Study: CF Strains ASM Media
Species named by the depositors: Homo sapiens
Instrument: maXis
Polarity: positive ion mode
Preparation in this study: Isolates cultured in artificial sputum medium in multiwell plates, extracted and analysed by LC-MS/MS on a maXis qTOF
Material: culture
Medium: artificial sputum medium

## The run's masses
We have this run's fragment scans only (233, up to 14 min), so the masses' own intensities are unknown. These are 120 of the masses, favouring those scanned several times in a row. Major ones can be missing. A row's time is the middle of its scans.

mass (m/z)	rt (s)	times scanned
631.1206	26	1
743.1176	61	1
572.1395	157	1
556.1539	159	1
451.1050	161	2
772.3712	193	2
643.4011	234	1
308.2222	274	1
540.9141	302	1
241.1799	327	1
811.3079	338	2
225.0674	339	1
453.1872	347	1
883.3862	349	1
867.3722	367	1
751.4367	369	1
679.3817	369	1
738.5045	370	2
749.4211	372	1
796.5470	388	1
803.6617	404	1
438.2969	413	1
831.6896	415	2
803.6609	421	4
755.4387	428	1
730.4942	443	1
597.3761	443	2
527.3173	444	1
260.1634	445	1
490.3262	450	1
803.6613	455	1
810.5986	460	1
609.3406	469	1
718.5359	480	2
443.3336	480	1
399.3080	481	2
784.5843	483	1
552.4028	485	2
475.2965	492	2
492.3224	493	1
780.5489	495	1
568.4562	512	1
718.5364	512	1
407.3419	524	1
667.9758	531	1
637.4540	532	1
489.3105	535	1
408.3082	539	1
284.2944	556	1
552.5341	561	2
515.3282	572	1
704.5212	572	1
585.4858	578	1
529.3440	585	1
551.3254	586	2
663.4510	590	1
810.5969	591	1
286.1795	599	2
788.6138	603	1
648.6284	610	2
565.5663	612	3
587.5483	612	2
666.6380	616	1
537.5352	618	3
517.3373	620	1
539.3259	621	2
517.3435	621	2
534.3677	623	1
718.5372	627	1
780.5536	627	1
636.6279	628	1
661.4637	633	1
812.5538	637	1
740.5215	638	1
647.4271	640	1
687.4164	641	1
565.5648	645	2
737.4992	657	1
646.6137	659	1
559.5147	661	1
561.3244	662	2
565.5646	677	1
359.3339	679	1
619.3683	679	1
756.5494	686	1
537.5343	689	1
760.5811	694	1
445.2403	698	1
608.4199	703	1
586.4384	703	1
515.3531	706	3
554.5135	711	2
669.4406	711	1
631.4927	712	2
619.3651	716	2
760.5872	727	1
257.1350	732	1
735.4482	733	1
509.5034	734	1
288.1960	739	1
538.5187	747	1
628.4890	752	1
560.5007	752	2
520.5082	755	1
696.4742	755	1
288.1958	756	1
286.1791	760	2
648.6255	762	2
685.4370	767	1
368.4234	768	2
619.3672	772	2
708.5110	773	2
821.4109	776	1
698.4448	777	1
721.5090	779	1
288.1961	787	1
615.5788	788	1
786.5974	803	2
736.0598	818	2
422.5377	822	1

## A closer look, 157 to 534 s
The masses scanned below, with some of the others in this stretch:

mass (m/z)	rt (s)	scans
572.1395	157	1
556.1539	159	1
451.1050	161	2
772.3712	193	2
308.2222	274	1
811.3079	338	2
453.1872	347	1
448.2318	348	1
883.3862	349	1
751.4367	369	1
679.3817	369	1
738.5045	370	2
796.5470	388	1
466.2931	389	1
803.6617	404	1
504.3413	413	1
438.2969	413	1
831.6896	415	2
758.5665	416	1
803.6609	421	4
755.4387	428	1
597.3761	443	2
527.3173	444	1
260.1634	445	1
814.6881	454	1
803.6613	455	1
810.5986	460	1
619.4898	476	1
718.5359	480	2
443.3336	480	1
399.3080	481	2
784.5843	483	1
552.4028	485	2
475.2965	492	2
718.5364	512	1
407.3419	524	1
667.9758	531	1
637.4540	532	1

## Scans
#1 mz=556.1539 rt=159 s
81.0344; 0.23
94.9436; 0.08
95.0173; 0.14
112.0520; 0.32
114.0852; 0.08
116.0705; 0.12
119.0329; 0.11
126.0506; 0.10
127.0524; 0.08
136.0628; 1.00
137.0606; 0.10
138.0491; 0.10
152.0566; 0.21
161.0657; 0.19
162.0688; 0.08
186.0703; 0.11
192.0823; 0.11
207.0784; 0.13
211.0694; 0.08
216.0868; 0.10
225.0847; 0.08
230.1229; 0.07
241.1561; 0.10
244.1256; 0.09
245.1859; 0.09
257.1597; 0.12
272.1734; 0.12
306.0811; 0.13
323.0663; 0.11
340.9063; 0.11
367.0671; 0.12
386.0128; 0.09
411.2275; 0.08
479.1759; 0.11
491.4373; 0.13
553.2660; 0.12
Best ion formula, uncertain: C20H27N7O10P+. (p = 0.58).
Fragment ions:
81.0344: C5H5O+
116.0705: C5H10NO2+
127.0524: C3H12O3P+
137.0606: C8H9O2+
192.0823: C14H10N+
257.1597: C11H21N4O3+
386.0128: C11H9N5O9P+
Candidates for C20H26N7O10P [M+H]+, with the chance of each:
45% Cc1cn(C2CC(OP(=O)(O)OCC3OC(n4cnc5c(N)ncnc54)CC3O)C(CO)O2)c(=O)[nH]c1=O
55% other

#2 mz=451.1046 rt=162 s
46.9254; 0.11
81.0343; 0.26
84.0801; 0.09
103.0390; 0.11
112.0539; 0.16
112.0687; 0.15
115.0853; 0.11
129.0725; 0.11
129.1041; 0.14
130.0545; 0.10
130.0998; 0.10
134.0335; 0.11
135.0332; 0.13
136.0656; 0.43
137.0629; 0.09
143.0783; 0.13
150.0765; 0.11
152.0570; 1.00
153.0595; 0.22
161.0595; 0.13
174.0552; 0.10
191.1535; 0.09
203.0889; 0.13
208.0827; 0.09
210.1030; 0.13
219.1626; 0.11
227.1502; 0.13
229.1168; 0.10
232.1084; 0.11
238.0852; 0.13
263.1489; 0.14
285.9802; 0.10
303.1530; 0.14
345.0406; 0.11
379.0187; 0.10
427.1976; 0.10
Fragments with one fitting formula: 115.0853 C5H11N2O+, 103.0390 C4H7O3+, 84.0801 C5H10N+, 81.0343 C5H5O+.

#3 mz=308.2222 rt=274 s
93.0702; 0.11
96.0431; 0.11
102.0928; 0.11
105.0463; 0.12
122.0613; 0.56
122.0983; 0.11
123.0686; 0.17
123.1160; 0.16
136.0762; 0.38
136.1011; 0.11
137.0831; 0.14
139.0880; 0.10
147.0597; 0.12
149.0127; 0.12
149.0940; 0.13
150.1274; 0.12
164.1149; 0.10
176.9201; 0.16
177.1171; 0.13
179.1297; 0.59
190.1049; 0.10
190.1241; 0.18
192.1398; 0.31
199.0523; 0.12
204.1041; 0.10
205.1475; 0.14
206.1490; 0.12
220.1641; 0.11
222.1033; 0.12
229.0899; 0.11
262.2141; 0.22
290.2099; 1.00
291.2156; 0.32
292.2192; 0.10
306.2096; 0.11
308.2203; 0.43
Composition C18H30NO3+; not identified further. (p = 0.98).
Fragment ions:
93.0702: C7H9+
96.0431: C5H6NO+
102.0928: C5H12NO+
122.0613: C7H8NO+
123.1160: C9H15+
136.0762: C8H10NO+
150.1274: C10H16N+
190.1241: C12H16NO+
192.1398: C12H18NO+
290.2099: C18H28NO2+ (loss of H2O)
308.2203: C18H30NO3+ (precursor)
Candidates for C18H29NO3 [M+H]+, with the chance of each:
17% 1-hydroxy-12-(5-hydroxy-6-methylpyridin-2-yl)dodecan-6-one, Cc1nc(CCCCCCC(=O)CCCCCO)ccc1O
13% O=C(O)CC1(CN2CC3(CCCCC3)CC2=O)CCCCC1
5% Cc1nc(CCCCCCCC(=O)CCCCO)ccc1O (in silico)
65% other

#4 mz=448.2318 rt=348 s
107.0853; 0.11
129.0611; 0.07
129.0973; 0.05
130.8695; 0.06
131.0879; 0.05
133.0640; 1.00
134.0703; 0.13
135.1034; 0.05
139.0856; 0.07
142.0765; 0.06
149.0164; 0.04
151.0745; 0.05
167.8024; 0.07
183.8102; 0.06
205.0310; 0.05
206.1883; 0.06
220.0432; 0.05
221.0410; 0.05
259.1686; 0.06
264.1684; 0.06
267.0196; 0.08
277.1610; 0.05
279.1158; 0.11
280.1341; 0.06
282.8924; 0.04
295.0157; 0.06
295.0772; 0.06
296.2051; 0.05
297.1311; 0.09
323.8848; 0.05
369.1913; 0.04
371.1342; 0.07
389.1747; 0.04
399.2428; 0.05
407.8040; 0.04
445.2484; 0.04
Best ion formula, uncertain: C24H34NO7+. Another ion of the same compound would help confirm this. (p = 0.58).
Fragment ions:
107.0853: C8H11+
133.0640: C9H9O+
151.0745: C9H11O2+
259.1686: C17H23O2+
297.1311: C15H21O6+
369.1913: C19H29O7+ (loss of C5H5N)

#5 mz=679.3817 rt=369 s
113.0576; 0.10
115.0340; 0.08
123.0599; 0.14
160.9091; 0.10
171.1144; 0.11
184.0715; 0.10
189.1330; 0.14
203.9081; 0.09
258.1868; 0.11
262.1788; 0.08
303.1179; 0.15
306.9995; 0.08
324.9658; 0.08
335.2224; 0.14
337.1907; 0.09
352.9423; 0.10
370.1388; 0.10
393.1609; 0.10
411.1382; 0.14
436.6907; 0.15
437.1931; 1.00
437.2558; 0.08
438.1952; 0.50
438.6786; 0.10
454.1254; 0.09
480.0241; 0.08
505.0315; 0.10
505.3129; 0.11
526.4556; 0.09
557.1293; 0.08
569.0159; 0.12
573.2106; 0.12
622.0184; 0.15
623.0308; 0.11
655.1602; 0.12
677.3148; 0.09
Best ion formula, uncertain: C38H56NaO9+. Much of the strong signal is not assigned to this ion.

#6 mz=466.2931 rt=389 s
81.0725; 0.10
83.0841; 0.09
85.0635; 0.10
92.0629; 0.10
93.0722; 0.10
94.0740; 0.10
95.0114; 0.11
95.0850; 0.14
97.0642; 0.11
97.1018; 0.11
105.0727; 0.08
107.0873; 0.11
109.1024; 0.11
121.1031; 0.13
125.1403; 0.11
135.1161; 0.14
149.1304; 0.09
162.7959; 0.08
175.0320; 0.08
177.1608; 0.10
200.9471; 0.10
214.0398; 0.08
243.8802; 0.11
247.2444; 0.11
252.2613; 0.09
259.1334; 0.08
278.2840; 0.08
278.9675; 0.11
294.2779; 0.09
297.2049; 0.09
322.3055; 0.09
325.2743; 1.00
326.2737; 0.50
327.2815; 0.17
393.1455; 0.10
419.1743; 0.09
lysophosphatidylethanolamine; LPE 17:1; C22H44NO7P; [M+H]+. Double-bond position and branching are not determined.
Fragment ions:
85.0635: C5H9O+
95.0114: C5H3O2+
95.0850: C7H11+
97.0642: C6H9O+
97.1018: C7H13+
109.1024: C8H13+
135.1161: C10H15+
278.2840: C19H36N+
294.2779: C19H36NO+
297.2049: C17H29O4+
325.2743: C20H37O3+

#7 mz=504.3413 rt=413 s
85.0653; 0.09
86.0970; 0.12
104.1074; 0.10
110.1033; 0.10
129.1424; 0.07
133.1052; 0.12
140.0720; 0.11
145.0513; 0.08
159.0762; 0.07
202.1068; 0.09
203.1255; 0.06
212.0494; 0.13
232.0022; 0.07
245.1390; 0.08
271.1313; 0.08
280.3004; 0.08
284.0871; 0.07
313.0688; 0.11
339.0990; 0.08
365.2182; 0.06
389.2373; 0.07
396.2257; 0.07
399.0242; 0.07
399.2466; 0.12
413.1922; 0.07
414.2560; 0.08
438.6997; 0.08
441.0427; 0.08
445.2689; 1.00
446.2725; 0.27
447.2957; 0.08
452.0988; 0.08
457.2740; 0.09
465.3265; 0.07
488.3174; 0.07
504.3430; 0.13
A weak lead: LPC O-16:0, C24H52NO6P, [M+Na]+. (p = 0.58).
Fragment ions:
85.0653: C5H9O+
86.0970: C5H12N+
104.1074: C5H14NO+
140.0720: C7H10NO2+
280.3004: C19H38N+
445.2689: C21H43NaO6P+ (loss of C3H9N)
504.3430: C24H52NNaO6P+ (precursor)

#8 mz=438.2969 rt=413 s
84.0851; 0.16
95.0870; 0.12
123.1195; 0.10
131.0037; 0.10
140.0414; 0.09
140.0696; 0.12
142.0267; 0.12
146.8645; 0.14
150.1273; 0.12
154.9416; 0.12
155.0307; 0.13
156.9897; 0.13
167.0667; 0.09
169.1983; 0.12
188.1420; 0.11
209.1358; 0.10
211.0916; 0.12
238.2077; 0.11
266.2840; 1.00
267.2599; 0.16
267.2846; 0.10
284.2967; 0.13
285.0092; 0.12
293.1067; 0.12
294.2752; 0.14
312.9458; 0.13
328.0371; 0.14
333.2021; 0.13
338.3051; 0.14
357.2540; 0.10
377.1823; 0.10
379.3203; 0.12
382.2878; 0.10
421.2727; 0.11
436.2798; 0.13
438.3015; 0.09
Best ion formula, uncertain: C21H45NO6P+.

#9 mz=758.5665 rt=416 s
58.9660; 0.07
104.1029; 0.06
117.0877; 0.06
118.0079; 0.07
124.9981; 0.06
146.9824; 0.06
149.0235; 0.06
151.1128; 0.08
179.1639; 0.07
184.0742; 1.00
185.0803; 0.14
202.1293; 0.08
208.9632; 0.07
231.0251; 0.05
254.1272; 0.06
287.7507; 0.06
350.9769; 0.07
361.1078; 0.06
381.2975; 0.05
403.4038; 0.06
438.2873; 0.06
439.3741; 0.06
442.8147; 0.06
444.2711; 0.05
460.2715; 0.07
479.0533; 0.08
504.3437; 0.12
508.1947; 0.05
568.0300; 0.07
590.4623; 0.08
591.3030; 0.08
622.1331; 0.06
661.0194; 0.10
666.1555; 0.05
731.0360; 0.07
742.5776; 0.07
Lipid PC 34:2 (C42H80NO8P, [M+H]+); chains and positions are not fixed. (p = 1.00).
Fragment ions:
149.0235: C8H5O3+
151.1128: C10H15O+
231.0251: C5H12O8P+
381.2975: C23H41O4+
444.2711: C19H43NO8P+
504.3437: C26H51NO6P+

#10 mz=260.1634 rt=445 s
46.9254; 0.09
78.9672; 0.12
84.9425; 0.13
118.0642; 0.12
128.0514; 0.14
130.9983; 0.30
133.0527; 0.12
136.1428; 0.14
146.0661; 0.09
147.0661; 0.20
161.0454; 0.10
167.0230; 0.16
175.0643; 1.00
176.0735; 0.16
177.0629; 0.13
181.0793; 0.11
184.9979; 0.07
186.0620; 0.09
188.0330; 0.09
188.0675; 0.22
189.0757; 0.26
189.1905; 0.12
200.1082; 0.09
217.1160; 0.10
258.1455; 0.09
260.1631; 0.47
Tentatively 2-heptyl-3-hydroxy-4(1H)-Quinolone, CCCCCCCc1nc2ccccc2c(O)c1O or a related isomer (C16H21NO2, [M+H]+). Much of the strong signal is not assigned to this ion.

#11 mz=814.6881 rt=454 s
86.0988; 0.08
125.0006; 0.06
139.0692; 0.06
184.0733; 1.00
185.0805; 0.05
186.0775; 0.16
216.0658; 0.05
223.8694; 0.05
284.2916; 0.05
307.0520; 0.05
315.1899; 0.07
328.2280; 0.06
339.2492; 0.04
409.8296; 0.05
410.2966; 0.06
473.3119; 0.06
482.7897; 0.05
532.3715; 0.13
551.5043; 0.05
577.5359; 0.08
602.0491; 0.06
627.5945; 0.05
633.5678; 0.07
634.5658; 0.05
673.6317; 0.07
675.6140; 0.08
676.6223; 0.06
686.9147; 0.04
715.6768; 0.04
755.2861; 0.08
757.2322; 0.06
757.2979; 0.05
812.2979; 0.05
Best ion formula, uncertain: C47H94N2O6P+. The selected precursor is its M+1 isotope peak. (p = 0.60)

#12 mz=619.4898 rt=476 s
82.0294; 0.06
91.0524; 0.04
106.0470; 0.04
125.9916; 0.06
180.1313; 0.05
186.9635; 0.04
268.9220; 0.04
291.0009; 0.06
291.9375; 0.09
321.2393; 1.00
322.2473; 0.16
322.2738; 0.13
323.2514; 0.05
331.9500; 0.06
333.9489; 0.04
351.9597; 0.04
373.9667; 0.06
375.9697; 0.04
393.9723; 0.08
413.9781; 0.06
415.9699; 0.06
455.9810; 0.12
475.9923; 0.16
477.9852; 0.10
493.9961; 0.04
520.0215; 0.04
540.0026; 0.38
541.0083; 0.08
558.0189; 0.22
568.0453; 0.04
Composition C36H68NaO6+; not identified further. (p = 0.90).
Fragment ions:
321.2393: C18H34NaO3+

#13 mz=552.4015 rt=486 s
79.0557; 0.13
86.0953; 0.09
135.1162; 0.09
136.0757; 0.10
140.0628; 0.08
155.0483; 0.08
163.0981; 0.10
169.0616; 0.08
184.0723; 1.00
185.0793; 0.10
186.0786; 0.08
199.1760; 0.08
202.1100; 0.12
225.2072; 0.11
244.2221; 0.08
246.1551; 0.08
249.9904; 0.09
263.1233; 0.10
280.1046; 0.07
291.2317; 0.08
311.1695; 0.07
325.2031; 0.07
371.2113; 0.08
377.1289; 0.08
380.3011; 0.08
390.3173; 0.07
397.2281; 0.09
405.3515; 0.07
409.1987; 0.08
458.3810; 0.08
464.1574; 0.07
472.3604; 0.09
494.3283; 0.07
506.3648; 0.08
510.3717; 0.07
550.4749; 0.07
Best ion formula, uncertain: C28H59NO7P+. (p = 0.63). Likely class: Glycerophospholipids.
Fragment ions:
86.0953: C5H12N+
135.1162: C10H15+
136.0757: C8H10NO+
155.0483: C11H7O+
169.0616: C5H14O4P+
184.0723: C5H15NO4P+
185.0793: C9H13O4+
291.2317: C19H31O2+
405.3515: C23H50O3P+
494.3283: C24H49NO7P+ (loss of C4H10)
506.3648: C26H53NO6P+ (loss of C2H6O)

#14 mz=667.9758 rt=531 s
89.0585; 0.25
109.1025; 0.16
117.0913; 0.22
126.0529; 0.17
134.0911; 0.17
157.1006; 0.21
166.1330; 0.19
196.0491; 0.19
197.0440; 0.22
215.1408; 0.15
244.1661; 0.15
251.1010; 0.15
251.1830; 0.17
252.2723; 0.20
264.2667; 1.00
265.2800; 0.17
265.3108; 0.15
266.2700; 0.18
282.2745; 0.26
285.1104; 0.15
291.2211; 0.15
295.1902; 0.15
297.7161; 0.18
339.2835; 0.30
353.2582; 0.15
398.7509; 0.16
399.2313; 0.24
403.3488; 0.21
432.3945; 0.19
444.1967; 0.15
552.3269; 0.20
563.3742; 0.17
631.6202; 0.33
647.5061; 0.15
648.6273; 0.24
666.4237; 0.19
Fragments with one fitting formula: 109.1025 C8H13+, 89.0585 C4H9O2+. Often a marker: 89.0585 (polyethylene glycol unit); isomers are possible.

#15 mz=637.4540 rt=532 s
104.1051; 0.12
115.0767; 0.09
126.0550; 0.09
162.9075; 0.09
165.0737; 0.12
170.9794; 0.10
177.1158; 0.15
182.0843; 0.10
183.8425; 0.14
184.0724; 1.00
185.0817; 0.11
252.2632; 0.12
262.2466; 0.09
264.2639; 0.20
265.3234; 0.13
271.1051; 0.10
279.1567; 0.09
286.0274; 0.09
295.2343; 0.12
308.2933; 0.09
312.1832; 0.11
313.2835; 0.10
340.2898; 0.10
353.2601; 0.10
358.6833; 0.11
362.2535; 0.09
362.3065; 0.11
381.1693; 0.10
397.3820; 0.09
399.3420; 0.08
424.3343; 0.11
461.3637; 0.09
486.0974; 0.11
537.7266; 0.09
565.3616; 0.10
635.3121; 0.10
A weak lead: PC 24:1, C32H62NO8P, [M+NH4]+. (p = 0.58).
Fragment ions:
115.0767: C6H11O2+
126.0550: C6H8NO2+
184.0724: C5H15NO4P+
185.0817: C9H13O4+
271.1051: C8H20N2O6P+
308.2933: C20H38NO+
313.2835: C18H37N2O2+
381.1693: C16H30O8P+
461.3637: C29H49O4+
565.3616: C27H54N2O8P+ (loss of C5H12)

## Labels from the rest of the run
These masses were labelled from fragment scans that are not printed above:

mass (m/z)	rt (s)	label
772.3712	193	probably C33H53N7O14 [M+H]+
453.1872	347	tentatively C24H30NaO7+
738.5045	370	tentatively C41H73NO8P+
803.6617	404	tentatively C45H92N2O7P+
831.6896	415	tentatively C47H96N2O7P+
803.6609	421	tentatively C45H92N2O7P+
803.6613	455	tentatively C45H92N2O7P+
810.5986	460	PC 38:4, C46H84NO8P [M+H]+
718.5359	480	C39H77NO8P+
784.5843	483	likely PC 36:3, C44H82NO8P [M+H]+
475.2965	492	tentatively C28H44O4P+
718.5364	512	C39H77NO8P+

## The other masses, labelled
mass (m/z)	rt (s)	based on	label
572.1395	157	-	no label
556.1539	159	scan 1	tentatively C20H27N7O10P+
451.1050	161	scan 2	no label
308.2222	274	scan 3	C18H30NO3+
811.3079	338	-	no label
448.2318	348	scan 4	tentatively C24H34NO7+
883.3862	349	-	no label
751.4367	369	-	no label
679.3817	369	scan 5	tentatively C38H56NaO9+ (the spectrum may be mixed)
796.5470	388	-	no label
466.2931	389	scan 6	LPE 17:1, C22H44NO7P [M+H]+
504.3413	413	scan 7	tentatively LPC O-16:0, C24H52NO6P [M+Na]+
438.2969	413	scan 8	tentatively C21H45NO6P+
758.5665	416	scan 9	PC 34:2, C42H80NO8P [M+H]+
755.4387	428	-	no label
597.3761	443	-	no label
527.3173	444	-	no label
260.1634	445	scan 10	tentatively 2-heptyl-3-hydroxy-4(1H)-Quinolone or an isomer, C16H21NO2 [M+H]+ (the spectrum may be mixed)
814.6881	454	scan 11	perhaps an isotope peak of C47H94N2O6P+
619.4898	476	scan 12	C36H68NaO6+
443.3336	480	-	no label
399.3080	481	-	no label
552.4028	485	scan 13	tentatively C28H59NO7P+
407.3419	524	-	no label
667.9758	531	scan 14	no label
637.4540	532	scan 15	tentatively PC 24:1, C32H62NO8P [M+NH4]+